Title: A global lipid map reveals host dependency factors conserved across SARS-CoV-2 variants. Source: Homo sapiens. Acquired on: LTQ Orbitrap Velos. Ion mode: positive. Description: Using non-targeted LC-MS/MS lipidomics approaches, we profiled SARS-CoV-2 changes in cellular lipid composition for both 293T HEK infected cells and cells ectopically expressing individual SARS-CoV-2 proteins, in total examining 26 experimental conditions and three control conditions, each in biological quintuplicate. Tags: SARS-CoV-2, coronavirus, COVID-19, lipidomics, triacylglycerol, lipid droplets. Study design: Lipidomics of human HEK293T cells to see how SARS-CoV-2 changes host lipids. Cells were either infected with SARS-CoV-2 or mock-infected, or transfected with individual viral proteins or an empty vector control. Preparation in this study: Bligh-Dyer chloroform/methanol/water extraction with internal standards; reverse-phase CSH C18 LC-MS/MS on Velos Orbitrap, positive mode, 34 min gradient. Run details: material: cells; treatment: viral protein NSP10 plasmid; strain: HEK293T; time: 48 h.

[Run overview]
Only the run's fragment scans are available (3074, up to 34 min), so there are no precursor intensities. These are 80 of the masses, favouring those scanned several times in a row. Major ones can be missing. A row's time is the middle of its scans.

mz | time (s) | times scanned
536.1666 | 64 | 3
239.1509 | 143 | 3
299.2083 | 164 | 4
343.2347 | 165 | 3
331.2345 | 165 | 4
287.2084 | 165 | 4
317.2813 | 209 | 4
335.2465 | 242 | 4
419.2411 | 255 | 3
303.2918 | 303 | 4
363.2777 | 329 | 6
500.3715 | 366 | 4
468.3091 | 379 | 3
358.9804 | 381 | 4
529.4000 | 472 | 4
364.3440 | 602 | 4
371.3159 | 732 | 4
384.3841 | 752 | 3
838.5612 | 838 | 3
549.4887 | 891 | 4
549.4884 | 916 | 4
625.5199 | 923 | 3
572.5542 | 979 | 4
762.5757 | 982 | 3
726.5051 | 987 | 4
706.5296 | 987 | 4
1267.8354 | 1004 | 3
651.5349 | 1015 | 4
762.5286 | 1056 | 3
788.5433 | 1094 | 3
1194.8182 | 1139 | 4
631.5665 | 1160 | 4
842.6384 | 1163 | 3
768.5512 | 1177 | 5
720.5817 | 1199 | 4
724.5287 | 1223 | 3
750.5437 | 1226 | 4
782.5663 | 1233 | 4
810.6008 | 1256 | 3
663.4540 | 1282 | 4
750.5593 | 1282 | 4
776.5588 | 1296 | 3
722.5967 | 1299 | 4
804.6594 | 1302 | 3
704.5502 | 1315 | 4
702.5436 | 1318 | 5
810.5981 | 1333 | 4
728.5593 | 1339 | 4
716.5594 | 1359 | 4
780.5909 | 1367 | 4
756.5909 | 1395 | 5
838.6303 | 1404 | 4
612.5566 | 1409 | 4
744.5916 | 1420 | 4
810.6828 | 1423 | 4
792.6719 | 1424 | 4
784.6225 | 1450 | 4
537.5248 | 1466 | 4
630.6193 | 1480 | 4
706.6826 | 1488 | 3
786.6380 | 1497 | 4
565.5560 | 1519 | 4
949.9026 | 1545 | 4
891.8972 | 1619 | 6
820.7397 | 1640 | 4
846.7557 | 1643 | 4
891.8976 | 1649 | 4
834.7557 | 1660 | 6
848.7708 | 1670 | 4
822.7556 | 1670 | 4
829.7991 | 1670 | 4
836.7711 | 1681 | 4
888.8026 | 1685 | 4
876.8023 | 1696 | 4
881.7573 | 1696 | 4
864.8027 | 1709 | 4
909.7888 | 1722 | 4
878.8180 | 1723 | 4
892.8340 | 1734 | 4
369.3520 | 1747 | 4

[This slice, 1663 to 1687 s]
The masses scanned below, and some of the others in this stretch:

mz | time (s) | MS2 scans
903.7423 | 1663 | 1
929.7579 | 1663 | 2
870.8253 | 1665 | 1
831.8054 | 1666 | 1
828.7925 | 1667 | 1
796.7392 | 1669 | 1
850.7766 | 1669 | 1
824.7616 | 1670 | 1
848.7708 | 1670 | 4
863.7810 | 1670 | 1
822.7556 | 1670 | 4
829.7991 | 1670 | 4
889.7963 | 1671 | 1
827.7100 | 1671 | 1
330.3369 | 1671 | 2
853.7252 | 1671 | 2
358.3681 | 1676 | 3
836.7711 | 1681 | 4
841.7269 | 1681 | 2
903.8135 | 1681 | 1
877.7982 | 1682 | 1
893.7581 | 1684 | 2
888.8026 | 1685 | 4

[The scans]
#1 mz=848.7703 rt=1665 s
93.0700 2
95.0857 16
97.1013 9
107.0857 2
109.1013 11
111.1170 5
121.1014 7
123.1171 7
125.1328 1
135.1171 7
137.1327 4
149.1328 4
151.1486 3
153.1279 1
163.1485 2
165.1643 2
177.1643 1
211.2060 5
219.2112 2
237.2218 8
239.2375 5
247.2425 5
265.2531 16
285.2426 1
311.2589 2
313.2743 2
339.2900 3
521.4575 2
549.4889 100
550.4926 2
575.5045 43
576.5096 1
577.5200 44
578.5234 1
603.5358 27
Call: triacylglycerol; TG 50:2; C53H98O6; [M+NH4]+.
Annotated peaks:
  m/z 95.0857 C7H11+
  m/z 97.1013 C7H13+
  m/z 109.1013 C8H13+
  m/z 111.1170 C8H15+
  m/z 121.1014 C9H13+
  m/z 123.1171 C9H15+
  m/z 135.1171 C10H15+
  m/z 149.1328 C11H17+
  m/z 211.2060 C14H27O+
  m/z 237.2218 C16H29O+
  m/z 239.2375 C16H31O+
  m/z 247.2425 C18H31+
  m/z 265.2531 C18H33O+
  m/z 549.4889 C35H65O4+
  m/z 575.5045 C37H67O4+
  m/z 577.5200 C37H69O4+
  m/z 603.5358 C39H71O4+

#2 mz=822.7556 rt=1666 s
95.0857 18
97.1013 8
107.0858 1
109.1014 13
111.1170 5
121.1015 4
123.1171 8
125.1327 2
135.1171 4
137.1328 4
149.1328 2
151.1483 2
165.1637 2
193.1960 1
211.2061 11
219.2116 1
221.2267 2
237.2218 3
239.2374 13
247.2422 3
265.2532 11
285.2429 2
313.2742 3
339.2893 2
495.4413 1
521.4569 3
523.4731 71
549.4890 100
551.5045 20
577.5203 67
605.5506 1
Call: Lipid: TG 48:1 (C51H96O6, [M+NH4]+).
Annotated peaks:
  m/z 95.0857 C7H11+
  m/z 97.1013 C7H13+
  m/z 109.1014 C8H13+
  m/z 111.1170 C8H15+
  m/z 123.1171 C9H15+
  m/z 135.1171 C10H15+
  m/z 137.1328 C10H17+
  m/z 211.2061 C14H27O+
  m/z 239.2374 C16H31O+
  m/z 265.2532 C18H33O+
  m/z 523.4731 C33H63O4+
  m/z 549.4890 C35H65O4+
  m/z 551.5045 C35H67O4+
  m/z 577.5203 C37H69O4+

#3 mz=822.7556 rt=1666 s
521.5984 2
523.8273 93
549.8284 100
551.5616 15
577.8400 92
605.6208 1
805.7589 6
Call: The ion is C51H100NO6+. A better scan would help confirm this. Some main peaks are unassigned, so the spectrum may be mixed.

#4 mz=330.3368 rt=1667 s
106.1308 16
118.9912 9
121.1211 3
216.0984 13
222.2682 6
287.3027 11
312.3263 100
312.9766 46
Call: The ion is C20H44NO2+. Confidence 0.98.
Annotated peaks:
  m/z 312.3263 C20H42NO+ (H2O lost)

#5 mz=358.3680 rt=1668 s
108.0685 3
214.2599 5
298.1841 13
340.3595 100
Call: The ion is C22H48NO2+.

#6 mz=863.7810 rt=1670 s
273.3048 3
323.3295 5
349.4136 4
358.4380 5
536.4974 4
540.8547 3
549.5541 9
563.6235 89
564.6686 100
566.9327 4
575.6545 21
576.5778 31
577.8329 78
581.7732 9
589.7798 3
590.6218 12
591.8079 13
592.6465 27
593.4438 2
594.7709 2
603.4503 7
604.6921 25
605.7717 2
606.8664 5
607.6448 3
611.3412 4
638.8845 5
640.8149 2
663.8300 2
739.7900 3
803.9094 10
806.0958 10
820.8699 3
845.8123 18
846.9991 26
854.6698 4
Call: Tentative composition C53H103N2O6+. Another ion of the same compound would help confirm this.

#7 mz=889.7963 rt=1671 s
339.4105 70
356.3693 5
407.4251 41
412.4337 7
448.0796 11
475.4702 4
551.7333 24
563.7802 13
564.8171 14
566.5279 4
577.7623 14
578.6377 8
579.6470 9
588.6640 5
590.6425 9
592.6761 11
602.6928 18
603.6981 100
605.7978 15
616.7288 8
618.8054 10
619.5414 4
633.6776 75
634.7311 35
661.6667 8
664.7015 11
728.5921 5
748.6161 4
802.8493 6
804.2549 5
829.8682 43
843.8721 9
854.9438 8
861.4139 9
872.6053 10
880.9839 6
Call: Tentative composition C55H105N2O6+. Another ion of the same compound would help confirm this.

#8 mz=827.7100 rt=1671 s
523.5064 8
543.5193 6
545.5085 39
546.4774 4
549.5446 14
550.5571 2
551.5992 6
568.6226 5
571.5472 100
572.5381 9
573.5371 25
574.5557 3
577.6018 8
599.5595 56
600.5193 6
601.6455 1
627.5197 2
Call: Appears at about the same time as scan 2, and the two masses fit one molecule, C51H96O6, as [M+NH4]+ there and [M+Na]+ here. So this ion is probably C51H96NaO6+.
Annotated peaks:
  m/z 571.5472 C39H71O2+
  m/z 599.5595 C37H75O5+

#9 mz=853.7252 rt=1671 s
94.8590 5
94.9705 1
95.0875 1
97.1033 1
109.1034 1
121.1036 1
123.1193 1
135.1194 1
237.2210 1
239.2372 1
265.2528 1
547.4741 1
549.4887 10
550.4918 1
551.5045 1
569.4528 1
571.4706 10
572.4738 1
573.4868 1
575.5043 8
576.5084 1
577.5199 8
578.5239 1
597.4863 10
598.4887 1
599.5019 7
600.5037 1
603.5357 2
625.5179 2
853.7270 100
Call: Comes out with scan 1, and together they fit one molecule, C53H98O6, as [M+NH4]+ there and [M+Na]+ here. So this ion is probably C53H98NaO6+.
Annotated peaks:
  m/z 237.2210 C16H29O+
  m/z 239.2372 C16H31O+
  m/z 265.2528 C18H33O+
  m/z 547.4741 C35H63O4+
  m/z 549.4887 C35H65O4+
  m/z 551.5045 C35H67O4+
  m/z 569.4528 C35H62NaO4+
  m/z 571.4706 C35H64NaO4+
  m/z 575.5043 C37H67O4+
  m/z 577.5199 C37H69O4+
  m/z 597.4863 C37H66NaO4+
  m/z 599.5019 C37H68NaO4+
  m/z 603.5357 C39H71O4+
  m/z 625.5179 C39H70NaO4+
  m/z 853.7270 precursor

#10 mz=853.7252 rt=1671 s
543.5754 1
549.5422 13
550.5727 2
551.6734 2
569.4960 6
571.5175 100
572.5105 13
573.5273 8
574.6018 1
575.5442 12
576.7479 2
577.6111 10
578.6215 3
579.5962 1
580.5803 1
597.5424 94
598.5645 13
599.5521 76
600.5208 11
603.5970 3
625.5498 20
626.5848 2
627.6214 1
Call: Appears at about the same time as scan 1, and together they fit one molecule, C53H98O6, as [M+NH4]+ there and [M+Na]+ here. So this ion is probably C53H98NaO6+.

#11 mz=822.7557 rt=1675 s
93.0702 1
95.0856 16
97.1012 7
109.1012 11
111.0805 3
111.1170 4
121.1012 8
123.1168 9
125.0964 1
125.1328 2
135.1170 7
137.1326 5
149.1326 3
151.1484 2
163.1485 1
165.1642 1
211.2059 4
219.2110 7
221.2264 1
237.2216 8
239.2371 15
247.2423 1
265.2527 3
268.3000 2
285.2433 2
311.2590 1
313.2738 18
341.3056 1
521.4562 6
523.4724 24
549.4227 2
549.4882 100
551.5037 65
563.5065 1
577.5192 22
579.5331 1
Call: Level 3: TG 48:1 | C51H96O6 | [M+NH4]+. Only the total of carbons and double bonds is known.
Annotated peaks:
  m/z 95.0856 C7H11+
  m/z 97.1012 C7H13+
  m/z 109.1012 C8H13+
  m/z 121.1012 C9H13+
  m/z 123.1168 C9H15+
  m/z 135.1170 C10H15+
  m/z 137.1326 C10H17+
  m/z 219.2110 C16H27+
  m/z 237.2216 C16H29O+
  m/z 239.2371 C16H31O+
  m/z 313.2738 C19H37O3+
  m/z 521.4562 C33H61O4+
  m/z 523.4724 C33H63O4+
  m/z 549.4882 C35H65O4+
  m/z 551.5037 C35H67O4+
  m/z 577.5192 C37H69O4+

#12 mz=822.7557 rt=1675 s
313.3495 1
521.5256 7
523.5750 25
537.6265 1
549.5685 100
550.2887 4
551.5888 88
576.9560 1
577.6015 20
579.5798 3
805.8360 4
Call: Tentative composition C51H100NO6+. A better scan would help confirm this.

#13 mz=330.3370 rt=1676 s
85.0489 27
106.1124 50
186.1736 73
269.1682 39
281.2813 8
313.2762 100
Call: Tentative composition C20H44NO2+. Some main peaks are unassigned, so the spectrum may be mixed.

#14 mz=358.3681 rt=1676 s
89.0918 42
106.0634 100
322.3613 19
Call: The ion is C22H48NO2+.

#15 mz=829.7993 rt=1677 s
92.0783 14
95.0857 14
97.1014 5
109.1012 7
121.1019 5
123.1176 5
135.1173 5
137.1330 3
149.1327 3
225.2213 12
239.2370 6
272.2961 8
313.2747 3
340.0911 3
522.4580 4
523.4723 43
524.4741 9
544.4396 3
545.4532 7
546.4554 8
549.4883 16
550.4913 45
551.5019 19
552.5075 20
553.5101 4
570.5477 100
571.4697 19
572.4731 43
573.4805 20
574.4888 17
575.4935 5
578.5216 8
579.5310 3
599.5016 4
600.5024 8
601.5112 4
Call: Fragments with one fitting formula: 121.1019 C9H13+, 109.1012 C8H13+, 95.0857 C7H11+.

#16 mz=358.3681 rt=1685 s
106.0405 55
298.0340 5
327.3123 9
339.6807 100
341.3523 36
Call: The ion is C22H48NO2+.

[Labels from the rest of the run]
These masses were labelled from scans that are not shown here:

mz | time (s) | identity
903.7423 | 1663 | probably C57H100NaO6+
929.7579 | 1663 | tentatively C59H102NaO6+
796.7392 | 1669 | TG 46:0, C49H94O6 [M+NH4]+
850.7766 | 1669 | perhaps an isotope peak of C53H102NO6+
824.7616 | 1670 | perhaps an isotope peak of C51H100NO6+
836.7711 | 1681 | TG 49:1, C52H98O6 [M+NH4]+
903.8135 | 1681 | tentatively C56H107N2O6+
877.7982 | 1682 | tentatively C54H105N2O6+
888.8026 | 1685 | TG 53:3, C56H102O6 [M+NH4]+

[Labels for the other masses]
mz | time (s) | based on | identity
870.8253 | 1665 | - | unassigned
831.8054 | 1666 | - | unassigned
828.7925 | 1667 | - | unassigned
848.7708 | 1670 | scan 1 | TG 50:2, C53H98O6 [M+NH4]+
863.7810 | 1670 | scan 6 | tentatively C53H103N2O6+
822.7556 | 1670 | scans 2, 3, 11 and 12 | TG 48:1, C51H96O6 [M+NH4]+
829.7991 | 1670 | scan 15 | unassigned
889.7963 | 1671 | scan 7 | tentatively C55H105N2O6+
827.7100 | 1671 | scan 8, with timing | probably [M+Na]+ of the molecule that gives 822.7556 (TG 48:1)
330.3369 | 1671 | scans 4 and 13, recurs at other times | C20H44NO2+ (perhaps background, or a peak's tail)
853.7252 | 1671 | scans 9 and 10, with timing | probably [M+Na]+ of the molecule that gives 848.7708 (TG 50:2)
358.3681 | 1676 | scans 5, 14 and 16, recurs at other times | probably C22H48NO2+ (perhaps background, or a peak's tail)
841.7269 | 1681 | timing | probably [M+Na]+ of the molecule that gives 836.7711 (TG 49:1)
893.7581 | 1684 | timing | probably [M+Na]+ of the molecule that gives 888.8026 (TG 53:3)

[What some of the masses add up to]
- At 1670 s, 2 masses probably come from one molecule, TG 50:2 (C53H98O6): 848.7708 [M+NH4]+ and 853.7252 [M+Na]+.
- At 1670 s, 2 masses probably come from one molecule, TG 48:1 (C51H96O6): 822.7556 [M+NH4]+ and 827.7100 [M+Na]+.
- At 1681 s, 2 masses probably come from one molecule, TG 49:1 (C52H98O6): 836.7711 [M+NH4]+ and 841.7269 [M+Na]+.
- At 1685 s, 2 masses probably come from one molecule, TG 53:3 (C56H102O6): 888.8026 [M+NH4]+ and 893.7581 [M+Na]+.